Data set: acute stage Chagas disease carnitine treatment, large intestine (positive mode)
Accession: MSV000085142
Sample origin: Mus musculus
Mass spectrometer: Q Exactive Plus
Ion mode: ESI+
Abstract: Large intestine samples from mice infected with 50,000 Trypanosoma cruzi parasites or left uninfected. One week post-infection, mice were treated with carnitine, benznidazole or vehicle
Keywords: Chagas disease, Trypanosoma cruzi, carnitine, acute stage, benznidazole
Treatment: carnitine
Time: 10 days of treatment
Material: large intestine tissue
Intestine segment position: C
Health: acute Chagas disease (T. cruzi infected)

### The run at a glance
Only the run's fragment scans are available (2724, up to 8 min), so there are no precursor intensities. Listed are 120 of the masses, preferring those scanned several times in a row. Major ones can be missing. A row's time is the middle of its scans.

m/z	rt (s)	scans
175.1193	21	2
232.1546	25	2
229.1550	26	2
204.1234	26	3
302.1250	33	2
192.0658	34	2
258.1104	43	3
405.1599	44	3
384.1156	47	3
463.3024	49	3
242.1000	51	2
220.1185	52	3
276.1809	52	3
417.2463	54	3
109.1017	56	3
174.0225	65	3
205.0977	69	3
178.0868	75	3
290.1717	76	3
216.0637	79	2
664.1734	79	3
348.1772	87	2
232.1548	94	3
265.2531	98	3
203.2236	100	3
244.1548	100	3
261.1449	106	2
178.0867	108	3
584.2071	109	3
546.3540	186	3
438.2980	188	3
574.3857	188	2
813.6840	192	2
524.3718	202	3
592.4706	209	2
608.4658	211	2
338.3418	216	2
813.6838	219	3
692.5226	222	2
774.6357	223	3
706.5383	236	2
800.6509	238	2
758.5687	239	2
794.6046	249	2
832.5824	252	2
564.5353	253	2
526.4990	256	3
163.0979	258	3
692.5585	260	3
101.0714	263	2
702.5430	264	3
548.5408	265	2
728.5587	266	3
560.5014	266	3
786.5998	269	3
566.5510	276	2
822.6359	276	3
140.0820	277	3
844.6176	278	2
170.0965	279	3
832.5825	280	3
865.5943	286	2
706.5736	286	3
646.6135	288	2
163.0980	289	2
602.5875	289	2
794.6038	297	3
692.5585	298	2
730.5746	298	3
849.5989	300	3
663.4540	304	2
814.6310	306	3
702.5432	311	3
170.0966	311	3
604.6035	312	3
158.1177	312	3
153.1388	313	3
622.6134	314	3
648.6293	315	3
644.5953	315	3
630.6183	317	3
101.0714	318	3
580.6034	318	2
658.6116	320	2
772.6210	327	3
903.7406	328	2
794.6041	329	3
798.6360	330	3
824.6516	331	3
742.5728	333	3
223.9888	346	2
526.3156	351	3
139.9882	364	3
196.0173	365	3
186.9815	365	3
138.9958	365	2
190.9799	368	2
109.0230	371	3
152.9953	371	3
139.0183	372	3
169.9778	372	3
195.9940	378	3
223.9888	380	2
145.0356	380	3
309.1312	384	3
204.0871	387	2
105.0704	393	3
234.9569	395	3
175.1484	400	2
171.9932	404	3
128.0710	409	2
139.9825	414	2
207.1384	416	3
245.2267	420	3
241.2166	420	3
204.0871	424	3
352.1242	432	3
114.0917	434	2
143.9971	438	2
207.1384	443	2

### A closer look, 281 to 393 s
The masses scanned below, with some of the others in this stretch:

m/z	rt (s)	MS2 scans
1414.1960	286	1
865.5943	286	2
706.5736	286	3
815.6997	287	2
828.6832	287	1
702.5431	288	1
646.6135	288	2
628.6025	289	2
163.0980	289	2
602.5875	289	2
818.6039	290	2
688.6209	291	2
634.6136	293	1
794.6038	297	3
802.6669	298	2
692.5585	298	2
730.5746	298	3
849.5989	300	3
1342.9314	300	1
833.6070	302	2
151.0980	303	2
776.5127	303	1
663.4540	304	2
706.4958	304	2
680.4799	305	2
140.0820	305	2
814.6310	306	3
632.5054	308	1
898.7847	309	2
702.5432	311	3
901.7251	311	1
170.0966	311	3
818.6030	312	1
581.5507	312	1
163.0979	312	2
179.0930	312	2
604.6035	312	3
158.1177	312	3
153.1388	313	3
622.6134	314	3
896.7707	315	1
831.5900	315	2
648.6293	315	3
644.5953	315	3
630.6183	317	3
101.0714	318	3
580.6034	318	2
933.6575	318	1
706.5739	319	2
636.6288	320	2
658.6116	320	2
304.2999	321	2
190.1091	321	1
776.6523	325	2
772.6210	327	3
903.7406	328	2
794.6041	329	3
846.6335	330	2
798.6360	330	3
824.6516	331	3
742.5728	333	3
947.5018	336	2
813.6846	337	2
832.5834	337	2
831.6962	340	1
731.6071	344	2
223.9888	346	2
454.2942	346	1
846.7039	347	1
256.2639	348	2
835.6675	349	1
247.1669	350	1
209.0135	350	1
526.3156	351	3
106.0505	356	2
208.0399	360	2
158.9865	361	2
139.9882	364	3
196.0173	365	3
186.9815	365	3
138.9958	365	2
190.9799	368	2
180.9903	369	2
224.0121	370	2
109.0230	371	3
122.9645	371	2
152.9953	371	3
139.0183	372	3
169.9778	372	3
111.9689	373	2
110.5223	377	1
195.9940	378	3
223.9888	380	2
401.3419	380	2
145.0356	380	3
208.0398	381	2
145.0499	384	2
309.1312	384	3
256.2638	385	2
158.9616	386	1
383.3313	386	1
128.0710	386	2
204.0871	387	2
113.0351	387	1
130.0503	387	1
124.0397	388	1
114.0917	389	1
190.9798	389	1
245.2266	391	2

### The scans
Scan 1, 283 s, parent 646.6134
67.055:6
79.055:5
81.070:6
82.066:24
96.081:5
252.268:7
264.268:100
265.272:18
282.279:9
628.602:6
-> [M+H]+ of Cer 18:1;O2/24:2, C42H79NO3 (rule-based lipid annotation). Double-bond positions are not determined.
Peaks:
628.602 = C42H78NO2+ (H2O lost)
282.279 = C18H36NO+
264.268 = C18H34N+
252.268 = C17H34N+
96.081 = C6H10N+
82.066 = C5H8N+
81.070 = C6H9+
79.055 = C6H7+
67.055 = C5H7+

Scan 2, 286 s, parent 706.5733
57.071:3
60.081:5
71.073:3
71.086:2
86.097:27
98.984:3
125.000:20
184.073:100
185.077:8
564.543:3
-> Lipid: PC O-31:0 (C39H80NO7P, [M+H]+).
Peaks:
184.073 = C5H15NO4P+
125.000 = C2H6O4P+
86.097 = C5H12N+
60.081 = C3H10N+

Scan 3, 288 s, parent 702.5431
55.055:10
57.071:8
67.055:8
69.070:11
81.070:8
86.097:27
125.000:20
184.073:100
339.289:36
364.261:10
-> Composition C39H77NO7P+; not identified further.
Peaks:
364.261 = C18H39NO4P+
339.289 = C21H39O3+
184.073 = C5H15NO4P+
125.000 = C2H6O4P+
86.097 = C5H12N+
81.070 = C6H9+
69.070 = C5H9+
67.055 = C5H7+
57.071 = C4H9+
55.055 = C4H7+

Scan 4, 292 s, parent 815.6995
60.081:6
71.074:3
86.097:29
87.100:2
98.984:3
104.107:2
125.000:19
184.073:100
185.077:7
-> sphingomyelin; SM 42:1;O2; C47H95N2O6P; [M+H]+. Sum composition; the individual chains are not resolved.
Peaks:
184.073 = C5H15NO4P+
125.000 = C2H6O4P+
86.097 = C5H12N+
60.081 = C3H10N+

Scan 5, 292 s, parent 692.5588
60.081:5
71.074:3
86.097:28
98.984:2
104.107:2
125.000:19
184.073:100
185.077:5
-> ether phosphatidylcholine; PC O-30:0; C38H78NO7P; [M+H]+. Only the total of carbons and double bonds is known.
Peaks:
184.073 = C5H15NO4P+
125.000 = C2H6O4P+
86.097 = C5H12N+
60.081 = C3H10N+

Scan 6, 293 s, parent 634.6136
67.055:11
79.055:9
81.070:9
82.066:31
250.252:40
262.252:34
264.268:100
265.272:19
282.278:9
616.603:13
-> Fragments are those of a ceramide. Mass fits Cer 41:2;O2, C41H79NO3, as [M+H]+. Sum composition; the individual chains are not resolved.
Peaks:
616.603 = C41H78NO2+ (H2O lost)
264.268 = C18H34N+
262.252 = C18H32N+
250.252 = C17H32N+
82.066 = C5H8N+
81.070 = C6H9+
79.055 = C6H7+
67.055 = C5H7+

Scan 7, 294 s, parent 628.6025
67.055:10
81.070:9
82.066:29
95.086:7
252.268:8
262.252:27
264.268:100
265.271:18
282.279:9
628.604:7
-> Comes out with scan 1, and together they fit one molecule, C42H79NO3, as [M+H]+ there and [M+H-H2O]+ here. The fragments point to ceramide: Cer 18:1;O2/24:2, C42H79NO3, [M+H-H2O]+.
Peaks:
628.604 = precursor
282.279 = C18H36NO+
264.268 = C18H34N+
262.252 = C18H32N+
252.268 = C17H34N+
95.086 = C7H11+
82.066 = C5H8N+
81.070 = C6H9+
67.055 = C5H7+

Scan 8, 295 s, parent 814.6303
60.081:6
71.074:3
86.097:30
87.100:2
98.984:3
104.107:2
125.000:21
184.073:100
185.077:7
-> PC 38:2, C46H88NO8P, [M+H]+; phosphatidylcholine by its class-specific fragments.
Peaks:
184.073 = C5H15NO4P+
125.000 = C2H6O4P+
86.097 = C5H12N+
60.081 = C3H10N+

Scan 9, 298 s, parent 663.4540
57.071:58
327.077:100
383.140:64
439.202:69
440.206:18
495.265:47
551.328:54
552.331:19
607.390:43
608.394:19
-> Level 3: C42H63O4P | [M+H]+ | Tris(2,4-di-tert-butylphenyl)phosphate or isomer | CC(C)(C)c1cc(C(C)(C)C)ccc1OP(=O)(Oc1ccc(C(C)(C)C)cc1C(C)(C)C)Oc1ccc(C(C)(C)C)cc1C(C)(C)C.
Peaks:
607.390 = C38H56O4P+ (C4H8 lost)
551.328 = C34H48O4P+
495.265 = C30H40O4P+
439.202 = C26H32O4P+
383.140 = C22H24O4P+
327.077 = C18H16O4P+

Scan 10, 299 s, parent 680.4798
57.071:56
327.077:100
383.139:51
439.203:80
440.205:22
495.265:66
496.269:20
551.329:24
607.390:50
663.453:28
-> Elutes with scan 9, and the two masses fit one molecule, C42H63O4P, as [M+H]+ there and [M+NH4]+ here. [M+NH4]+ of C42H63O4P, probably Tris(2,4-di-tert-butylphenyl)phosphate, CC(C)(C)c1ccc(OP(=O)(Oc2ccc(C(C)(C)C)cc2C(C)(C)C)Oc2ccc(C(C)(C)C)cc2C(C)(C)C)c(C(C)(C)C)c1. Class: Organic phosphoric acids and derivatives.
Peaks:
663.453 = C42H64O4P+ (NH3 lost)
607.390 = C38H56O4P+ (C4H11N lost)
551.329 = C34H48O4P+
495.265 = C30H40O4P+
439.203 = C26H32O4P+
383.139 = C22H24O4P+
327.077 = C18H16O4P+
57.071 = C4H9+ from *C(C)(C)C
Candidates for C42H63O4P [M+NH4]+, with the chance of each:
72% Tris(2,4-di-tert-butylphenyl)phosphate, CC(C)(C)c1ccc(OP(=O)(Oc2ccc(C(C)(C)C)cc2C(C)(C)C)Oc2ccc(C(C)(C)C)cc2C(C)(C)C)c(C(C)(C)C)c1
28% not listed

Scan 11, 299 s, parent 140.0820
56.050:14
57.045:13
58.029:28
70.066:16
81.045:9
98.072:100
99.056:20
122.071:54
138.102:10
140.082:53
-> Ion C6H10N3O+, likely [M+H]+ of C6H9N3O; structure open.
Peaks:
140.082 = precursor
122.071 = C6H8N3+ (H2O lost)
99.056 = C4H7N2O+ (C2H3N lost)
98.072 = C4H8N3+ (C2H2O lost)
81.045 = C4H5N2+ (C2H5NO lost)
70.066 = C4H8N+ (C2H2N2O lost)
58.029 = C2H4NO+ (C4H6N2 lost)
57.045 = C2H5N2+ (C4H5NO lost)
56.050 = C3H6N+ (C3H4N2O lost)

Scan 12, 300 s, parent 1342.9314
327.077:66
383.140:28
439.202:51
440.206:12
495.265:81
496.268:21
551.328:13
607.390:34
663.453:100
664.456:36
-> Comes out with scan 10, and the two masses fit one molecule, C42H63O4P, as [M+NH4]+ there and [2M+NH4]+ here. The ion is then C84H130NO8P2+.

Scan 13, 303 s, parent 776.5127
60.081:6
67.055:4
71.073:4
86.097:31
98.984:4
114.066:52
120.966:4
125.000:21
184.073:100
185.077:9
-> Low-mass fragments fit 114.066 C4H8N3O+, 86.097 C5H12N+, 60.081 C3H10N+. Formula: undetermined. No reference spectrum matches.

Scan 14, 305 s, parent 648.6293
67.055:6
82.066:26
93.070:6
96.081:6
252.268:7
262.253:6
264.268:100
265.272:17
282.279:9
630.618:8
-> Fragments are those of a ceramide. Mass fits Cer 18:1;O2/24:1, C42H81NO3, as [M+H]+.
Peaks:
630.618 = C42H80NO2+ (H2O lost)
282.279 = C18H36NO+
264.268 = C18H34N+
262.253 = C18H32N+
252.268 = C17H34N+
96.081 = C6H10N+
93.070 = C7H9+
82.066 = C5H8N+
67.055 = C5H7+

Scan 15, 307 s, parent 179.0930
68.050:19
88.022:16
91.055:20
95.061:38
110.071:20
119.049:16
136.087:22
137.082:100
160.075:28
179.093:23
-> Composition C8H11N4O+; not identified further.
Peaks:
179.093 = precursor
160.075 = C8H8N4+•
137.082 = C6H9N4+ (C2H2O lost)
136.087 = C7H10N3+ (HNCO lost)
110.071 = C5H8N3+ (C3H3NO lost)
95.061 = C5H7N2+ (C3H4N2O lost)
68.050 = C4H6N+

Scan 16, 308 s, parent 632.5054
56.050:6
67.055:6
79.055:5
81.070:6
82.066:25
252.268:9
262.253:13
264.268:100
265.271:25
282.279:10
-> Low-mass fragments fit 82.066 C5H8N+, 81.070 C6H9+, 79.055 C6H7+, 67.055 C5H7+, 56.050 C3H6N+. Tentative formulas, best first: C42H66NO3+, score 0.47. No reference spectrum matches.

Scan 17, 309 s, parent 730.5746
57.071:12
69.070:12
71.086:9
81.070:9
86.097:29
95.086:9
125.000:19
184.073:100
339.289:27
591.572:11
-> Composition C41H81NO7P+; not identified further. Class: Glycerophospholipids.
Peaks:
591.572 = C39H75O3+
339.289 = C21H39O3+
184.073 = C5H15NO4P+
125.000 = C2H6O4P+
95.086 = C7H11+
86.097 = C5H12N+
81.070 = C6H9+
71.086 = C5H11+
69.070 = C5H9+
57.071 = C4H9+

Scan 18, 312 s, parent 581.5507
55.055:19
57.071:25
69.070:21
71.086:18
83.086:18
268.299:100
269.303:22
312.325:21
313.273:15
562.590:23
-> Low-mass fragments fit 83.086 C6H11+, 71.086 C5H11+, 69.070 C5H9+, 57.071 C4H9+, 55.055 C4H7+. Formula: undetermined. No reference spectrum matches.

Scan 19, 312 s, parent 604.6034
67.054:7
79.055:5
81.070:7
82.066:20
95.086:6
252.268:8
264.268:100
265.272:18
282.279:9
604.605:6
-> The fragments point to ceramide: Cer 18:1;O2/22:0, C40H79NO3, [M+H-H2O]+. Double-bond positions are not determined.
Peaks:
604.605 = precursor
282.279 = C18H36NO+
264.268 = C18H34N+
252.268 = C17H34N+
95.086 = C7H11+
82.066 = C5H8N+
81.070 = C6H9+
79.055 = C6H7+
67.054 = C5H7+

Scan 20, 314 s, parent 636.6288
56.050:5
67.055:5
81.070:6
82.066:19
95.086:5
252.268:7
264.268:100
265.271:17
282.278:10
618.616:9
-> Cer 18:1;O2/23:0, C41H81NO3, [M+H]+; ceramide by its class-specific fragments. Double-bond positions are not determined.
Peaks:
282.278 = C18H36NO+
264.268 = C18H34N+
252.268 = C17H34N+
95.086 = C7H11+
82.066 = C5H8N+
81.070 = C6H9+
67.055 = C5H7+
56.050 = C3H6N+

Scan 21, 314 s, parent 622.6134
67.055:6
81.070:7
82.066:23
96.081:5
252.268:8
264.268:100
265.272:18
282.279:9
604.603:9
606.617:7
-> Appears at about the same time as scan 19, and the two masses fit one molecule, C40H79NO3, as [M+H-H2O]+ there and [M+H]+ here. ceramide; Cer 18:1;O2/22:0; C40H79NO3; [M+H]+.
Peaks:
604.603 = C40H78NO2+ (H2O lost)
282.279 = C18H36NO+
264.268 = C18H34N+
252.268 = C17H34N+
96.081 = C6H10N+
82.066 = C5H8N+
81.070 = C6H9+
67.055 = C5H7+

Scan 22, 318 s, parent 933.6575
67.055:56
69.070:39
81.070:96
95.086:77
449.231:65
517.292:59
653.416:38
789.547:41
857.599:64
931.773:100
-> Low-mass fragments fit 95.086 C7H11+, 81.070 C6H9+, 69.070 C5H9+, 67.055 C5H7+. Formula: undetermined. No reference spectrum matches.

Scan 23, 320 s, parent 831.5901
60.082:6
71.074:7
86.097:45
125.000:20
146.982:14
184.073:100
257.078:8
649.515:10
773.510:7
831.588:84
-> Low-mass fragments fit 86.097 C5H12N+, 60.082 C3H10N+. Formula: undetermined. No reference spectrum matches.

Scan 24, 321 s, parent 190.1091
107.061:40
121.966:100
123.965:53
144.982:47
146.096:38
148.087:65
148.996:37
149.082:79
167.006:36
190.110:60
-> Composition C9H12N5+; not identified further.
Peaks:
190.110 = precursor
149.082 = C7H9N4+ (C2H3N lost)
148.087 = C8H10N3+ (CH2N2 lost)
107.061 = C6H7N2+ (C3H5N3 lost)

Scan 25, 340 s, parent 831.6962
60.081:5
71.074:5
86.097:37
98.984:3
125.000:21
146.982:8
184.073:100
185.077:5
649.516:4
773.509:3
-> Tentative composition C47H96N2O7P+. Another ion of the same compound would help confirm this.
Peaks:
184.073 = C5H15NO4P+
125.000 = C2H6O4P+
86.097 = C5H12N+
60.081 = C3H10N+

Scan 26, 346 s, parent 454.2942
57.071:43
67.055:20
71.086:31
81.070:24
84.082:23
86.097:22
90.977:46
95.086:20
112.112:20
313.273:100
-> Composition C21H45NO7P+; not identified further. Class: Glycerophospholipids.
Peaks:
313.273 = C19H37O3+
112.112 = C7H14N+
95.086 = C7H11+
86.097 = C5H12N+
84.082 = C5H10N+
81.070 = C6H9+
71.086 = C5H11+
67.055 = C5H7+
57.071 = C4H9+

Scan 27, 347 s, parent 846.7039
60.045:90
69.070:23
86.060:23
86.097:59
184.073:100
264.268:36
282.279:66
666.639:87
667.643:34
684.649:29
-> Neutral losses: C6H12O6 to 666.639. Low-mass fragments fit 86.097 C5H12N+, 86.060 C4H8NO+, 69.070 C5H9+, 60.045 C2H6NO+. Formula: undetermined. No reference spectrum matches.

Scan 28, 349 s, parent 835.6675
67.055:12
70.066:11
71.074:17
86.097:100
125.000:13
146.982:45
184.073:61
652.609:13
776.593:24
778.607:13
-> Ion C47H93N2NaO6P+, likely [M+Na]+ of C47H93N2O6P; structure open. Class: Sphingolipids.
Peaks:
778.607 = C44H86NNaO6P+ (C3H7N lost)
776.593 = C44H84NNaO6P+ (C3H9N lost)
146.982 = C2H5NaO4P+
86.097 = C5H12N+
70.066 = C4H8N+
67.055 = C5H7+

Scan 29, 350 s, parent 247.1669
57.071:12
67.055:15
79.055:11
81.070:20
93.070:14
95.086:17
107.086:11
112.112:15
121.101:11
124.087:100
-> Composition C12H19N6+; not identified further.
Peaks:
124.087 = C6H10N3+
112.112 = C7H14N+
107.086 = C8H11+
95.086 = C7H11+
93.070 = C7H9+
81.070 = C6H9+
79.055 = C6H7+
67.055 = C5H7+
57.071 = C4H9+

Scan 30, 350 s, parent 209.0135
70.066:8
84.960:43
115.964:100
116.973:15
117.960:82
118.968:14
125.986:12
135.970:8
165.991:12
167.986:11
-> Likely inorganic or metal-containing ion.

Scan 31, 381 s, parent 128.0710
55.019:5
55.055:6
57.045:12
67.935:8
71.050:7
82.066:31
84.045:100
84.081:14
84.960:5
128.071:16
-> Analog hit: 5-aminopentanoate | NCCCCC(=O)O | [M+H-H2O]+ | delta +27.9949 | +CO. That gives C6H10NO2+. Treat the relationship as a lead only.
Peaks:
128.071 = precursor
84.045 = C4H6NO+ (C2H4O lost)
82.066 = C5H8N+ (CH2O2 lost)
55.055 = C4H7+ (C2H3NO2 lost)

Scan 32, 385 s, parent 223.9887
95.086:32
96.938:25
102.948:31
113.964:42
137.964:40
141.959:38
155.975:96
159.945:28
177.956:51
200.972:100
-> Likely inorganic or metal-containing ion. A better scan would help confirm this.

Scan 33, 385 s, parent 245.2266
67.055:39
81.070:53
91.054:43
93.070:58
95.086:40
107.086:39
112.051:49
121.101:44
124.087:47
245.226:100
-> Low-mass fragments fit 121.101 C9H13+, 107.086 C8H11+, 95.086 C7H11+, 93.070 C7H9+, 91.054 C7H7+, 81.070 C6H9+, 67.055 C5H7+. Possible markers: 91.054 (benzyl or tropylium). Formula: undetermined. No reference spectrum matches.

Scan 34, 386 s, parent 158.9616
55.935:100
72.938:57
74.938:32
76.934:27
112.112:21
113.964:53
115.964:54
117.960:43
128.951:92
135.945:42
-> Likely salt cluster ion.

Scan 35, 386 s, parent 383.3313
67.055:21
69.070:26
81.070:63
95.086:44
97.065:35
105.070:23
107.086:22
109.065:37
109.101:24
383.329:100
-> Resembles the [M+H-H2O]+ spectrum of 4beta-hydroxy-cholesterol (LMST01010014) (CC(C)CCCC(C)C1CCC2C3CC=C4C(O)C(O)CCC4(C)C3CCC12C, m/z 385.3465); the precursor differs by -H2. That gives C27H43O+. The formula is firmer than the structure.
Peaks:
383.329 = precursor
109.101 = C8H13+
109.065 = C7H9O+
107.086 = C8H11+
105.070 = C8H9+
97.065 = C6H9O+
95.086 = C7H11+
81.070 = C6H9+
69.070 = C5H9+
67.055 = C5H7+

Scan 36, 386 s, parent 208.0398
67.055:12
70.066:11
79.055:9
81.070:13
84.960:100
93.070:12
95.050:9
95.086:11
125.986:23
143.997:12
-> Likely inorganic or metal-containing ion. A better scan would help confirm this.

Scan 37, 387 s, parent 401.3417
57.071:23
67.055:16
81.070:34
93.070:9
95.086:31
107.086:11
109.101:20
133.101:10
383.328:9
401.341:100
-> Low-mass fragments fit 133.101 C10H13+, 109.101 C8H13+, 107.086 C8H11+, 95.086 C7H11+, 93.070 C7H9+, 81.070 C6H9+, 67.055 C5H7+, 57.071 C4H9+. Formula: undetermined. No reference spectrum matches.

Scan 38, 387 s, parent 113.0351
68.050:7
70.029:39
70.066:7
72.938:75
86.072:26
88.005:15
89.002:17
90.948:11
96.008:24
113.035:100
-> Composition C4H5N2O2+; not identified further. A better scan would help confirm this.

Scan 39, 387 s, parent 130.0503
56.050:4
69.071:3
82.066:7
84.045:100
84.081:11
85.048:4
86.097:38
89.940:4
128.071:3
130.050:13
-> [M+H]+ of C5H7NO3; probably Pyroglutamic acid, O=C1CCC(C(=O)O)N1 or a near isomer. Class: Carboxylic acids and derivatives.
Peaks:
130.050 = precursor
84.045 = C4H6NO+ (CH2O2 lost)
56.050 = C3H6N+ (C2H2O3 lost)
Candidates for C5H7NO3 [M+H]+, with the chance of each:
44% Pyroglutamic acid, O=C1CCC(C(=O)O)N1
3% 4-hydroxy-2,3-dihydro-1H-pyrrole-2-carboxylic acid, O=C(O)C1CC(O)=CN1
53% not listed

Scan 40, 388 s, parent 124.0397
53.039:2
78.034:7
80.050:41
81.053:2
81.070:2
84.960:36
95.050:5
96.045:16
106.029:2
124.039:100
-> [M+H]+ of C6H5NO2; probably nicotinic acid, O=C(O)c1cccnc1 or a near isomer.
Peaks:
124.039 = precursor
106.029 = C6H4NO+ (H2O lost)
96.045 = C5H6NO+ (CO lost)
80.050 = C5H6N+ (CO2 lost)
78.034 = C5H4N+ (CH2O2 lost)
Candidates for C6H5NO2 [M+H]+, with the chance of each:
45% nicotinic acid, O=C(O)c1cccnc1
55% not listed

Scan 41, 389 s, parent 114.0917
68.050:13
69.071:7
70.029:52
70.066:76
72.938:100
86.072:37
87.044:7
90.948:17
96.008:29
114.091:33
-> Ion C6H12NO+, likely [M+H]+ of C6H11NO; structure open.

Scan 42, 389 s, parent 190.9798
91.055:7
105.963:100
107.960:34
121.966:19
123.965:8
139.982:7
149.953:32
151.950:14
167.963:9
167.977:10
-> Likely inorganic or metal-containing ion.

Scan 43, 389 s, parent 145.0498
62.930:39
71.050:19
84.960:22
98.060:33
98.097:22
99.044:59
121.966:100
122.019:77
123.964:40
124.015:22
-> Composition C6H9O4+; not identified further. Some main peaks are unassigned, so the spectrum may be mixed.

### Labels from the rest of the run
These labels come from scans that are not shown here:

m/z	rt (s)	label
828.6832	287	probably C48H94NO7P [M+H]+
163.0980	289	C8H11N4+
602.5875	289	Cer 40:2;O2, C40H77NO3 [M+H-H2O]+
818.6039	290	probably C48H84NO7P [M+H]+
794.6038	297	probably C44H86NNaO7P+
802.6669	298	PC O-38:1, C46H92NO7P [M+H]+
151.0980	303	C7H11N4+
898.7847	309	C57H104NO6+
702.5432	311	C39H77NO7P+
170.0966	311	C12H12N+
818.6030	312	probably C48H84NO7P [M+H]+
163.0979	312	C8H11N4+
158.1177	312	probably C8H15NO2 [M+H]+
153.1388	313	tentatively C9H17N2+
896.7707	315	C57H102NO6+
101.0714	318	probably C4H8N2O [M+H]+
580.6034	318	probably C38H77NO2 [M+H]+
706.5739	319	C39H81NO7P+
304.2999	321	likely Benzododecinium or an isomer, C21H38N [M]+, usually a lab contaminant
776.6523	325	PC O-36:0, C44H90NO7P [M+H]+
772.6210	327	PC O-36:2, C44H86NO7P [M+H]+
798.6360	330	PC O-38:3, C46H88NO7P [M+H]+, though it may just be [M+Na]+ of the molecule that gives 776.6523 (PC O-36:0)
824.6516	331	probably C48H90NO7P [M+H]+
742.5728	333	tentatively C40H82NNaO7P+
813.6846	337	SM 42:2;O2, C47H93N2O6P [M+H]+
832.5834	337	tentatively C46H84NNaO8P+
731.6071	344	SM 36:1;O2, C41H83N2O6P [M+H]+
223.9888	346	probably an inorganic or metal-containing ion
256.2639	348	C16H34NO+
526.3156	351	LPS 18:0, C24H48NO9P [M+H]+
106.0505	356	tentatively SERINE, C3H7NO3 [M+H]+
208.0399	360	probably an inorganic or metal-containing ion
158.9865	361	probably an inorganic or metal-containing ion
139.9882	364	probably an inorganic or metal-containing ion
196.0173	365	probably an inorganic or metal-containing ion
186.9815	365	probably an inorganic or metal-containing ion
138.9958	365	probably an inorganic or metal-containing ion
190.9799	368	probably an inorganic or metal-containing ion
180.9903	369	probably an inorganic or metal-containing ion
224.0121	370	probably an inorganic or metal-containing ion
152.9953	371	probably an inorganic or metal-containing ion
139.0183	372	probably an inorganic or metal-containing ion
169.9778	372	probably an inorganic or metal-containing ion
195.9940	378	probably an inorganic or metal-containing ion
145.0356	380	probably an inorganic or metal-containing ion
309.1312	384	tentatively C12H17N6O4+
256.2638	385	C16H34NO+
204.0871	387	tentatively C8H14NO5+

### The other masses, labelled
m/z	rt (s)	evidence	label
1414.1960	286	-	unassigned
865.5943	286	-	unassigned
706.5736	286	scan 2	PC O-31:0, C39H80NO7P [M+H]+
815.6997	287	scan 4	SM 42:1;O2, C47H95N2O6P [M+H]+
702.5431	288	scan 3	C39H77NO7P+
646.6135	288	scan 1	Cer 18:1;O2/24:2, C42H79NO3 [M+H]+
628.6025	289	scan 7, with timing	probably [M+H-H2O]+ of the molecule that gives 646.6135 (Cer 18:1;O2/24:2)
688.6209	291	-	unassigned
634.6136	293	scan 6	Cer 41:2;O2, C41H79NO3 [M+H]+
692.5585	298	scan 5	PC O-30:0, C38H78NO7P [M+H]+
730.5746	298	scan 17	C41H81NO7P+
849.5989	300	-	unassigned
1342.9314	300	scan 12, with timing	probably [2M+NH4]+ of the molecule that gives 680.4799 (likely Tris(2,4-di-tert-butylphenyl)phosphate), usually a lab contaminant
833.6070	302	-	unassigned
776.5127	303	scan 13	unassigned
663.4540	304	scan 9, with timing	probably [M+H]+ of the molecule that gives 680.4799 (likely Tris(2,4-di-tert-butylphenyl)phosphate), usually a lab contaminant
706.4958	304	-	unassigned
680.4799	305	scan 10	likely Tris(2,4-di-tert-butylphenyl)phosphate, C42H63O4P [M+NH4]+, usually a lab contaminant
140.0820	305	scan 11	probably C6H9N3O [M+H]+
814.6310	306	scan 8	PC 38:2, C46H88NO8P [M+H]+
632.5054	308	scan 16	unassigned
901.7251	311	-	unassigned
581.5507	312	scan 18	unassigned
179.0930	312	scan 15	C8H11N4O+
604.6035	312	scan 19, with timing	probably [M+H-H2O]+ of the molecule that gives 622.6134 (Cer 18:1;O2/22:0)
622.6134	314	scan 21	Cer 18:1;O2/22:0, C40H79NO3 [M+H]+
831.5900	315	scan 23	unassigned
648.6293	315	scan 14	Cer 18:1;O2/24:1, C42H81NO3 [M+H]+
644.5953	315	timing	probably [M+Na]+ of the molecule that gives 622.6134 (Cer 18:1;O2/22:0)
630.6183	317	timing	probably [M+H-H2O]+ of the molecule that gives 648.6293 (Cer 18:1;O2/24:1)
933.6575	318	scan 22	unassigned
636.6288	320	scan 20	Cer 18:1;O2/23:0, C41H81NO3 [M+H]+
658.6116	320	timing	probably [M+Na]+ of the molecule that gives 636.6288 (Cer 18:1;O2/23:0)
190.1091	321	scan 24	C9H12N5+
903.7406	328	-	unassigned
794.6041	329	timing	probably [M+Na]+ of the molecule that gives 772.6210 (PC O-36:2)
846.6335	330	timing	probably [M+Na]+ of the molecule that gives 824.6516 (C48H90NO7P)
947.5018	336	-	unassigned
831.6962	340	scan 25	tentatively C47H96N2O7P+
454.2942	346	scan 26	C21H45NO7P+
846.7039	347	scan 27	unassigned
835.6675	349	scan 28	probably C47H93N2O6P [M+Na]+
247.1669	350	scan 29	C12H19N6+
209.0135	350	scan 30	probably an inorganic or metal-containing ion
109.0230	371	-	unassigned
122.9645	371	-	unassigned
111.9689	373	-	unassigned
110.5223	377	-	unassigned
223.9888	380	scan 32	probably an inorganic or metal-containing ion
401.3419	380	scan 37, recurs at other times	unassigned (perhaps background, or a peak's tail)
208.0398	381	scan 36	probably an inorganic or metal-containing ion
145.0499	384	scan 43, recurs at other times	probably C6H9O4+ (the spectrum may be mixed) (perhaps background, or a peak's tail)
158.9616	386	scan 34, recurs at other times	probably a salt cluster ion (perhaps background, or a peak's tail)
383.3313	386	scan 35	C27H43O+
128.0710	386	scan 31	C6H10NO2+
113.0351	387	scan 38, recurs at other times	probably C4H5N2O2+ (perhaps background, or a peak's tail)
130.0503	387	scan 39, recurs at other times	likely Pyroglutamic acid or an isomer, C5H7NO3 [M+H]+ (perhaps background, or a peak's tail)
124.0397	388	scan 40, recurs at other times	likely nicotinic acid or an isomer, C6H5NO2 [M+H]+ (perhaps background, or a peak's tail)
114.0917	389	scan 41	probably C6H11NO [M+H]+
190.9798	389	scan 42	probably an inorganic or metal-containing ion
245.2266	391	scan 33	unassigned

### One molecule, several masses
- At 288 s, 2 masses probably come from one molecule, Cer 18:1;O2/24:2 (C42H79NO3): 646.6135 [M+H]+ and 628.6025 [M+H-H2O]+.
- At 305 s, 3 masses probably come from one molecule, likely Tris(2,4-di-tert-butylphenyl)phosphate (C42H63O4P), usually a lab contaminant: 680.4799 [M+NH4]+, 663.4540 [M+H]+ and 1342.9314 [2M+NH4]+.
- At 314 s, 3 masses probably come from one molecule, Cer 18:1;O2/22:0 (C40H79NO3): 622.6134 [M+H]+, 644.5953 [M+Na]+ and 604.6035 [M+H-H2O]+.
- At 315 s, 2 masses probably come from one molecule, Cer 18:1;O2/24:1 (C42H81NO3): 648.6293 [M+H]+ and 630.6183 [M+H-H2O]+.
- At 320 s, 2 masses probably come from one molecule, Cer 18:1;O2/23:0 (C41H81NO3): 636.6288 [M+H]+ and 658.6116 [M+Na]+.
- At 327 s, 2 masses probably come from one molecule, PC O-36:2 (C44H86NO7P): 772.6210 [M+H]+ and 794.6041 [M+Na]+.
- At 331 s, 2 masses probably come from one molecule, C48H90NO7P: 824.6516 [M+H]+ and 846.6335 [M+Na]+.